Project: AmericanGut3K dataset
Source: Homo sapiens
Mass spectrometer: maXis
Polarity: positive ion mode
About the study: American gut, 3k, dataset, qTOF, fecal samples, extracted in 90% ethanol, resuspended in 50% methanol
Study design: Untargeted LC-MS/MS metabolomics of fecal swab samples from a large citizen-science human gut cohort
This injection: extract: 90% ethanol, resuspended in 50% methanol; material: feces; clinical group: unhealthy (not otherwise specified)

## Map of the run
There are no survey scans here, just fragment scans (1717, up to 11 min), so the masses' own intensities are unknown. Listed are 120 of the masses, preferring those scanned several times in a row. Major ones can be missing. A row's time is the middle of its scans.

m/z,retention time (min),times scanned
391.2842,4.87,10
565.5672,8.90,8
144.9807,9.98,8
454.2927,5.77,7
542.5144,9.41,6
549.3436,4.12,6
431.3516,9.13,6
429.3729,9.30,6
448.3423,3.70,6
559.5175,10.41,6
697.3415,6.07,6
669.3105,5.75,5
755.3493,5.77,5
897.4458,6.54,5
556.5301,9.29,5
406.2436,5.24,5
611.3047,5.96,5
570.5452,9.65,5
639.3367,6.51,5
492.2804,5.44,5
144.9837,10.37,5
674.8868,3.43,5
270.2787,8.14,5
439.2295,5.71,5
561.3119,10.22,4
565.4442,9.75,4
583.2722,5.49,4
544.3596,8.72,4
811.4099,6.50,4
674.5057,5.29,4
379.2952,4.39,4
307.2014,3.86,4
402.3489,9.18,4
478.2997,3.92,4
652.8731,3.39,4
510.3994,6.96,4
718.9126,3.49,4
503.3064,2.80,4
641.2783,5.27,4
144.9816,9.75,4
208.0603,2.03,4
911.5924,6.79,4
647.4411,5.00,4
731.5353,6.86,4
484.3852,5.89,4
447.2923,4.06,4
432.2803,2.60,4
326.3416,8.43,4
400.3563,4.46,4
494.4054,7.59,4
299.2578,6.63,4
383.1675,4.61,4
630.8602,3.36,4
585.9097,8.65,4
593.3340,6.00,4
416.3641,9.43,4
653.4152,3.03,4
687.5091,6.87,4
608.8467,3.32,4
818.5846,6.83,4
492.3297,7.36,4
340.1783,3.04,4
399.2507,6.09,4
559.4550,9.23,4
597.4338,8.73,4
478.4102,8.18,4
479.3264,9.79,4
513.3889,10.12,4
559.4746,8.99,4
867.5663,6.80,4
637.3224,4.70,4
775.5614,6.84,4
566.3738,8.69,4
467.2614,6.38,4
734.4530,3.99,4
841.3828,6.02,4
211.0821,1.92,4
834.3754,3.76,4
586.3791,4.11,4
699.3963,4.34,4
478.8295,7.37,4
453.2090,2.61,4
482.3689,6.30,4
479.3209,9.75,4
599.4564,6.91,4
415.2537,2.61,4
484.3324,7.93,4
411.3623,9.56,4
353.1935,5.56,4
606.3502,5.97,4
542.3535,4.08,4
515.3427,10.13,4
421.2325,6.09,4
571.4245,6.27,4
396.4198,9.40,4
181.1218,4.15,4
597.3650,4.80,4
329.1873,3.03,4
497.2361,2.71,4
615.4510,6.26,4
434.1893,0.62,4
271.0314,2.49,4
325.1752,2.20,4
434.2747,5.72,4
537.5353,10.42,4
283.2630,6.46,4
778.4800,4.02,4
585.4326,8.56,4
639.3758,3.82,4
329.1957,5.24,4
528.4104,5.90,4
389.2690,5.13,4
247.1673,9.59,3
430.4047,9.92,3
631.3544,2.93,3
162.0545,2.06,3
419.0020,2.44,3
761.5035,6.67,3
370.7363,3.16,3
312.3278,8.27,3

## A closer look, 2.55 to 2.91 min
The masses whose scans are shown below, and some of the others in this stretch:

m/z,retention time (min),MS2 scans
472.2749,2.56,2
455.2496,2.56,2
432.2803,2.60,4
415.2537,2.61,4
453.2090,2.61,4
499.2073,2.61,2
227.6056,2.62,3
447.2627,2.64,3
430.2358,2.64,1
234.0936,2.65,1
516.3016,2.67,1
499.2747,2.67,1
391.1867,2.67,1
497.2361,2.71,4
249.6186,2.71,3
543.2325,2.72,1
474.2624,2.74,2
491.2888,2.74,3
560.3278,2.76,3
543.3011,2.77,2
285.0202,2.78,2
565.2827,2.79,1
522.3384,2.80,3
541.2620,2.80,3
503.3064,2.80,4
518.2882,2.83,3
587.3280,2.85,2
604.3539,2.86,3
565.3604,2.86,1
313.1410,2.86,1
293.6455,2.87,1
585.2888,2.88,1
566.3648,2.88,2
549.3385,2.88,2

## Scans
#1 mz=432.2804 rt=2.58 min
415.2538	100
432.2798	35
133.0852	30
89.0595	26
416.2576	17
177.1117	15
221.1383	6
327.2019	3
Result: [M+NH4]+ of C18H38O10, probably Nonaethylene glycol, OCCOCCOCCOCCOCCOCCOCCOCCOCCO.
Ranked candidates for C18H38O10 [M+NH4]+: Nonaethylene glycol, OCCOCCOCCOCCOCCOCCOCCOCCOCCO, p=87%; none of these, p=13%
Peak assignments: m/z 89.0595 C4H9O2+ from *CCOCCO; m/z 133.0852 C6H13O3+ from *CCOCCOCCO; m/z 177.1117 C8H17O4+ from *CCOCCOCCOCCO; m/z 221.1383 C10H21O5+ from *CCOCCOCCOCCOCCO; m/z 415.2538 C18H39O10+; m/z 432.2798 precursor

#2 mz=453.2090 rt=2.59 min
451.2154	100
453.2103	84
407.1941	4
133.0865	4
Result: Comes out with scan 1, and the two masses fit one molecule, C18H38O10, as [M+NH4]+ there and [M+K]+ here. The ion is then C18H38KO10+.

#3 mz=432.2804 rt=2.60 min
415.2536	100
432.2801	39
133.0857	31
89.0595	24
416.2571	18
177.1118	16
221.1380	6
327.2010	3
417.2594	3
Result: [M+NH4]+ of C18H38O10, probably Nonaethylene glycol, OCCOCCOCCOCCOCCOCCOCCOCCOCCO.
Ranked candidates for C18H38O10 [M+NH4]+: Nonaethylene glycol, OCCOCCOCCOCCOCCOCCOCCOCCOCCO, p=87%; none of these, p=13%
Peak assignments: m/z 89.0595 C4H9O2+ from *CCOCCO; m/z 133.0857 C6H13O3+ from *CCOCCOCCO; m/z 177.1118 C8H17O4+ from *CCOCCOCCOCCO; m/z 221.1380 C10H21O5+ from *CCOCCOCCOCCOCCO; m/z 415.2536 C18H39O10+; m/z 432.2801 precursor

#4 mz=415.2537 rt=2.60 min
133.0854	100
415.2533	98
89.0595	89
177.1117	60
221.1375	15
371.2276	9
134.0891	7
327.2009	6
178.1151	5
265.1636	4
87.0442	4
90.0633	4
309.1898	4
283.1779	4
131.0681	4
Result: Appears at about the same time as scan 1, and together they fit one molecule, C18H38O10, as [M+NH4]+ there and [M+H]+ here. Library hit: Nonaethylene glycol; C18H38O10; [M+H]+; OCCOCCOCCOCCOCCOCCOCCOCCOCCO.
Peak assignments: m/z 87.0442 C4H7O2+; m/z 89.0595 C4H9O2+ from *CCOCCO; m/z 133.0854 C6H13O3+ from *CCOCCOCCO; m/z 177.1117 C8H17O4+ from *CCOCCOCCOCCO; m/z 221.1375 C10H21O5+ from *CCOCCOCCOCCOCCO; m/z 265.1636 C12H25O6+ from *CCOCCOCCOCCOCCOCCO; m/z 309.1898 C14H29O7+ from *CCOCCOCCOCCOCCOCCOCCO; m/z 327.2009 C14H31O8+ from *OCCOCCOCCOCCOCCOCCOCCO; m/z 371.2276 C16H35O9+; m/z 415.2533 precursor

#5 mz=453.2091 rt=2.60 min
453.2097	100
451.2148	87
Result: Appears at about the same time as scan 1, and together they fit one molecule, C18H38O10, as [M+NH4]+ there and [M+K]+ here. So this ion is probably C18H38KO10+.

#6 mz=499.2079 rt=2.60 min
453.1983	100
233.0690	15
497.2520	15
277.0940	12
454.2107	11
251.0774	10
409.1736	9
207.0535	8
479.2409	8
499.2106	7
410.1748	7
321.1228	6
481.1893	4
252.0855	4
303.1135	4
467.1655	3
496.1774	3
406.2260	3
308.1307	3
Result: Tentative formulas, best first: C26H31N2O8+ 0.12.

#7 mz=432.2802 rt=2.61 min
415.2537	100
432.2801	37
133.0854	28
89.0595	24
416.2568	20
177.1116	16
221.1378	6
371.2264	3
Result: [M+NH4]+ of C18H38O10, probably Nonaethylene glycol, OCCOCCOCCOCCOCCOCCOCCOCCOCCO.
Ranked candidates for C18H38O10 [M+NH4]+: Nonaethylene glycol, OCCOCCOCCOCCOCCOCCOCCOCCOCCO, p=87%; none of these, p=13%
Peak assignments: m/z 89.0595 C4H9O2+ from *CCOCCO; m/z 133.0854 C6H13O3+ from *CCOCCOCCO; m/z 177.1116 C8H17O4+ from *CCOCCOCCOCCO; m/z 221.1378 C10H21O5+ from *CCOCCOCCOCCOCCO; m/z 415.2537 C18H39O10+; m/z 432.2801 precursor

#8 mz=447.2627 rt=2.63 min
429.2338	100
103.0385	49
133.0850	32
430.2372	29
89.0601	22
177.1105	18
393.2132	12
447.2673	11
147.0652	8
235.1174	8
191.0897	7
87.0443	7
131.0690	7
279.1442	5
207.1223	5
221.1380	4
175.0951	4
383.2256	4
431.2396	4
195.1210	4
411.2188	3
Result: Low-mass fragments fit 103.0385 C4H7O3+, 89.0601 C4H9O2+, 87.0443 C4H7O2+.

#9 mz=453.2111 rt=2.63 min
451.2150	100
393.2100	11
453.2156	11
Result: Comes out with scan 1, and the two masses fit one molecule, C18H38O10, as [M+NH4]+ there and [M+K]+ here. So this ion is probably C18H38KO10+.

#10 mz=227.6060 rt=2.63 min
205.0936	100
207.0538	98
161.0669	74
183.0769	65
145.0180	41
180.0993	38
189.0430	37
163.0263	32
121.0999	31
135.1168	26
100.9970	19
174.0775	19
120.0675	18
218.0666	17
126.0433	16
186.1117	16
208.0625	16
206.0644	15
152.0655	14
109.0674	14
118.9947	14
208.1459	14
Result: Not annotated.

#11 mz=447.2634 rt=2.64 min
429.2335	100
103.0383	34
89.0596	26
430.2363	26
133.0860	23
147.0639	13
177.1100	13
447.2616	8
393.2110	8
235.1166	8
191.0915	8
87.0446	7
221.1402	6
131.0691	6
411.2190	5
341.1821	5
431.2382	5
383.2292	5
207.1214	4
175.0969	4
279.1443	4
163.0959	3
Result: Low-mass fragments fit 133.0860 C6H13O3+, 103.0383 C4H7O3+, 89.0596 C4H9O2+, 87.0446 C4H7O2+.

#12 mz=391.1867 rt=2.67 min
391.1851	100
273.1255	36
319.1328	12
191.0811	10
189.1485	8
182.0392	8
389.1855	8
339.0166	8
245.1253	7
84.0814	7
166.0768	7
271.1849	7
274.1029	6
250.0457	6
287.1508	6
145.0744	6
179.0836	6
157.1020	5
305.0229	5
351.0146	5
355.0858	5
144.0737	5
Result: Low-mass fragments fit 84.0814 C5H10N+.

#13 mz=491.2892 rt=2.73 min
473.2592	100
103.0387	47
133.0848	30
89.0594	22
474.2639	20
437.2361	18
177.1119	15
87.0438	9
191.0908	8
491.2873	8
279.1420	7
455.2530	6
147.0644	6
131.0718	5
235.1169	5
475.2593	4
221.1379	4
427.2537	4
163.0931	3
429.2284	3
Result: Tentative composition C28H44O5P+. The call may need more than this one scan.

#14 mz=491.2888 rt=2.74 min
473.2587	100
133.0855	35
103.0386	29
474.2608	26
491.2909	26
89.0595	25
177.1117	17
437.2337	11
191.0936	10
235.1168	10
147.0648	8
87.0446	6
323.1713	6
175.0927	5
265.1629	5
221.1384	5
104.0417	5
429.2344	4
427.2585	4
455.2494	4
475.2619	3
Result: Tentative composition C28H44O5P+. The call may need more than this one scan.

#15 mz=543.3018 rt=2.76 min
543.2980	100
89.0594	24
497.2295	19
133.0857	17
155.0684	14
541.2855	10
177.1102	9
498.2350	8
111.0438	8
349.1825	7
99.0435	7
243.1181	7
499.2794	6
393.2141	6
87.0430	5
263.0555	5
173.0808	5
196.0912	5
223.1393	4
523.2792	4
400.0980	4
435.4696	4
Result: Tentative composition C24H47O13+. This scan alone may not settle the call.

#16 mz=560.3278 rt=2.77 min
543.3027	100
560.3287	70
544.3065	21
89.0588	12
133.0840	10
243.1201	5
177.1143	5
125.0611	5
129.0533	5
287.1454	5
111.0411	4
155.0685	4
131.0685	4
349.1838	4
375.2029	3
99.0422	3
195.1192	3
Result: Likely formula C24H46O13 ([M+NH4]+, ion C24H50NO13+). This scan alone may not settle the call.
Ranked candidates for C24H46O13 [M+NH4]+: OCCOCCOCCOCCOCCOC1COC2C(OCCOCCOCCOCCO)COC12 (in silico), p=8%; OCCOCCOCCOCCOCCOC=COC=COCCOCCOCCOCCOCCO (in silico), p=6%; none of these, p=86%
Peak assignments: m/z 89.0588 C4H9O2+; m/z 543.3027 C24H47O13+; m/z 560.3287 precursor

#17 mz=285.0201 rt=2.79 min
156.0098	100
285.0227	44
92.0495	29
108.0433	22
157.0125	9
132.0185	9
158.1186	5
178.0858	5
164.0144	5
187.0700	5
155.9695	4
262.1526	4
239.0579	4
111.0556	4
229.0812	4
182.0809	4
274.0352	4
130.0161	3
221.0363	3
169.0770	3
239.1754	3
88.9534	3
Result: [M+H]+ of C10H9ClN4O2S, probably Sulfachloropyridazine, Nc1ccc(S(=O)(=O)Nc2ccc(Cl)nn2)cc1.
Ranked candidates for C10H9ClN4O2S [M+H]+: Sulfachloropyridazine, Nc1ccc(S(=O)(=O)Nc2ccc(Cl)nn2)cc1, p=86%; Sulfaclozine, Nc1ccc(S(=O)(=O)Nc2cncc(Cl)n2)cc1, p=4%; none of these, p=10%
Peak assignments: m/z 92.0495 C6H6N+ from *c1ccc(N)cc1; m/z 108.0433 C6H6NO+; m/z 156.0098 C4H4N4OS+•; m/z 285.0227 precursor

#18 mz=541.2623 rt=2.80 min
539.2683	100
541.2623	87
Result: Tentative composition C22H46KO12+. This ion alone may not settle the call.

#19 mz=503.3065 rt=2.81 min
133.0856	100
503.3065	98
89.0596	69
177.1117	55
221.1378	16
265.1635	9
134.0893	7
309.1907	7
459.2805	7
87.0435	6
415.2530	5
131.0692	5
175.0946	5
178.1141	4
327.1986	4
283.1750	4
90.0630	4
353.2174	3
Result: undecaethylene glycol, C22H46O12, [M+H]+, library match (level 2). SMILES OCCOCCOCCOCCOCCOCCOCCOCCOCCOCCOCCO.
Peak assignments: m/z 87.0435 C4H7O2+; m/z 89.0596 C4H9O2+ from *CCOCCO; m/z 131.0692 C6H11O3+; m/z 133.0856 C6H13O3+ from *CCOCCOCCO; m/z 177.1117 C8H17O4+ from *CCOCCOCCOCCO; m/z 221.1378 C10H21O5+ from *CCOCCOCCOCCOCCO; m/z 265.1635 C12H25O6+ from *CCOCCOCCOCCOCCOCCO; m/z 283.1750 C12H27O7+ from *OCCOCCOCCOCCOCCOCCO; m/z 327.1986 C14H31O8+ from *OCCOCCOCCOCCOCCOCCOCCO; m/z 459.2805 C20H43O11+; m/z 503.3065 precursor

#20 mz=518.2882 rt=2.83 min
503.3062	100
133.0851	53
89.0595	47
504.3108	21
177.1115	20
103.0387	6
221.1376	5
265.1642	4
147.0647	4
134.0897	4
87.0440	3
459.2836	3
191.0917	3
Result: Low-mass fragments fit 103.0387 C4H7O3+, 89.0595 C4H9O2+.

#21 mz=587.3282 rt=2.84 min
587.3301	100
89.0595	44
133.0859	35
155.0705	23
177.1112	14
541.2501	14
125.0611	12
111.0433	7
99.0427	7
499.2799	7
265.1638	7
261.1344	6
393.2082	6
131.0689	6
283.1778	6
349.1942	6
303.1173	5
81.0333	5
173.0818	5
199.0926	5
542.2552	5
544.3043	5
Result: Tentative composition C26H51O14+.
Ranked candidates for C26H50O14 [M+H]+: CC(=O)OCCOCCOCCOCCOCCOCCOCCOCCOCCOCCOCCOC(C)=O, p=15%; O=C(O)CCCCC(=O)OCCOCCOCCOCCOCCOCCOCCOCCOCCOCCO, p=7%; COC(=O)CCOCCOCCOCCOCCOCCOCCOCCOCCOCCOCCC(=O)OC, p=5%; C=C(C)OC(=O)C(COCCOCCOCCOCCOCCO)OCCOCCOCCOCCOCCO, p=4%; COC(=O)CCOCCOCCOCCOCCOCCOCCOCCOCCOCCOCCOC(C)=O, p=3%; none of these, p=66%
Peak assignments: m/z 81.0333 C5H5O+; m/z 89.0595 C4H9O2+; m/z 111.0433 C6H7O2+; m/z 133.0859 C6H13O3+; m/z 155.0705 C8H11O3+; m/z 177.1112 C8H17O4+; m/z 261.1344 C12H21O6+; m/z 265.1638 C12H25O6+; m/z 587.3301 precursor

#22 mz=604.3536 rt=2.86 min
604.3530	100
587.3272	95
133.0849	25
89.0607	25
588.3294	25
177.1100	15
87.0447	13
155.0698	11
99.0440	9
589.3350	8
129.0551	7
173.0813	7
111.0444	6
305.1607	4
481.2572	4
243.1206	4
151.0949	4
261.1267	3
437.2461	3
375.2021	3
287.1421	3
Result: Likely formula C26H50O14 ([M+NH4]+, ion C26H54NO14+).
Peak assignments: m/z 87.0447 C4H7O2+; m/z 99.0440 C5H7O2+; m/z 111.0444 C6H7O2+; m/z 129.0551 C6H9O3+; m/z 133.0849 C6H13O3+; m/z 155.0698 C8H11O3+; m/z 173.0813 C8H13O4+; m/z 243.1206 C12H19O5+; m/z 587.3272 C26H51O14+; m/z 604.3530 precursor

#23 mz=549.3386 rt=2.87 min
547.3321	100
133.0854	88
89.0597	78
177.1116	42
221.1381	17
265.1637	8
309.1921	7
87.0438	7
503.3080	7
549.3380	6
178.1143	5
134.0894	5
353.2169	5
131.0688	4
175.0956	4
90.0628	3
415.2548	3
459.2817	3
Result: Low-mass fragments fit 89.0597 C4H9O2+, 87.0438 C4H7O2+.

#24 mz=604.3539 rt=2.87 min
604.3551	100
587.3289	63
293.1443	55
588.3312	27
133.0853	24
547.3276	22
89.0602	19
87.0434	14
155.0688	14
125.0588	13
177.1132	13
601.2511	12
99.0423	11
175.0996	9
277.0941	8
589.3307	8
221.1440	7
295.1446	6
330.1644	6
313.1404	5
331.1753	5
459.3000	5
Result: Likely formula C26H50O14 ([M+NH4]+, ion C26H54NO14+). This scan alone may not settle the call.
Peak assignments: m/z 87.0434 C4H7O2+; m/z 89.0602 C4H9O2+; m/z 125.0588 C7H9O2+; m/z 133.0853 C6H13O3+; m/z 175.0996 C11H13NO+•; m/z 277.0941 C14H15NO5+•; m/z 331.1753 C16H27O7+; m/z 587.3289 C26H51O14+; m/z 604.3551 precursor

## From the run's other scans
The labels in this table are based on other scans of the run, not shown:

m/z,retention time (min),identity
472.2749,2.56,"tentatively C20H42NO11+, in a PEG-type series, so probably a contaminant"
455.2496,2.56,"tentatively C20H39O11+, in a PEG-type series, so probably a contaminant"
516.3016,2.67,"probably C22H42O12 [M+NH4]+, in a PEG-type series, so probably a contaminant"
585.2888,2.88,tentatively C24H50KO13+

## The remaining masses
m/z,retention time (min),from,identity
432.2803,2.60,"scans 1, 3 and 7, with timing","probably [M+NH4]+ of the molecule that gives 415.2537 (putatively Nonaethylene glycol), usually a lab contaminant"
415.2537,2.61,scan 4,"putatively Nonaethylene glycol, C18H38O10 [M+H]+, usually a lab contaminant"
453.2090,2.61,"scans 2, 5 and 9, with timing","probably [M+K]+ of the molecule that gives 415.2537 (putatively Nonaethylene glycol), usually a lab contaminant"
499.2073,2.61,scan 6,unknown
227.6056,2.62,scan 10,unknown
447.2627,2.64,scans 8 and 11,unknown
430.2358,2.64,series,"likely a PEG-type polymer or detergent, in a series with steps of C2H4O"
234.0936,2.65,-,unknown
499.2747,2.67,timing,"probably [M+H]+ of the molecule that gives 516.3016 (C22H42O12), in a PEG-type series, so probably a contaminant"
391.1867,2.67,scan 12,unknown
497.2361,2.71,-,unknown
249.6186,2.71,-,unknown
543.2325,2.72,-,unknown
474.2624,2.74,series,"likely a PEG-type polymer or detergent, in a series with steps of C2H4O"
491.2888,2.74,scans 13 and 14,tentatively C28H44O5P+
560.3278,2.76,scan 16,"probably C24H46O13 [M+NH4]+, in a PEG-type series, so probably a contaminant"
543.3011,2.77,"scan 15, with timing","probably [M+H]+ of the molecule that gives 560.3278 (C24H46O13), in a PEG-type series, so probably a contaminant"
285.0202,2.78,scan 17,"likely Sulfachloropyridazine, C10H9ClN4O2S [M+H]+, often an added standard"
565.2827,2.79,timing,"probably [M+Na]+ of the molecule that gives 560.3278 (C24H46O13), in a PEG-type series, so probably a contaminant"
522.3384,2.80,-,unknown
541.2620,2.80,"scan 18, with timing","probably [M+K]+ of the molecule that gives 503.3064 (putatively undecaethylene glycol), usually a lab contaminant"
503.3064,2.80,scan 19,"putatively undecaethylene glycol, C22H46O12 [M+H]+, usually a lab contaminant"
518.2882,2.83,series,"likely a PEG-type polymer or detergent, in a series with steps of C2H4O"
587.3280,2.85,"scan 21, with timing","probably [M+H]+ of the molecule that gives 604.3539 (C26H50O14), in a PEG-type series, so probably a contaminant"
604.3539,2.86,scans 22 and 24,"probably C26H50O14 [M+NH4]+, in a PEG-type series, so probably a contaminant"
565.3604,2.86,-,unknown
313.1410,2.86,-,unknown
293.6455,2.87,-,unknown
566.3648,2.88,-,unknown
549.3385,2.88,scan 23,unknown

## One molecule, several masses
- At 2.61 min, 3 masses probably come from one molecule, putatively Nonaethylene glycol (C18H38O10), usually a lab contaminant: 415.2537 [M+H]+, 432.2803 [M+NH4]+ and 453.2090 [M+K]+.
- At 2.67 min, 2 masses probably come from one molecule, C22H42O12, in a PEG-type series, so probably a contaminant: 516.3016 [M+NH4]+ and 499.2747 [M+H]+.
- At 2.76 min, 3 masses probably come from one molecule, C24H46O13, in a PEG-type series, so probably a contaminant: 560.3278 [M+NH4]+, 543.3011 [M+H]+ and 565.2827 [M+Na]+.
- At 2.80 min, 2 masses probably come from one molecule, putatively undecaethylene glycol (C22H46O12), usually a lab contaminant: 503.3064 [M+H]+ and 541.2620 [M+K]+.
- At 2.86 min, 2 masses probably come from one molecule, C26H50O14, in a PEG-type series, so probably a contaminant: 604.3539 [M+NH4]+ and 587.3280 [M+H]+.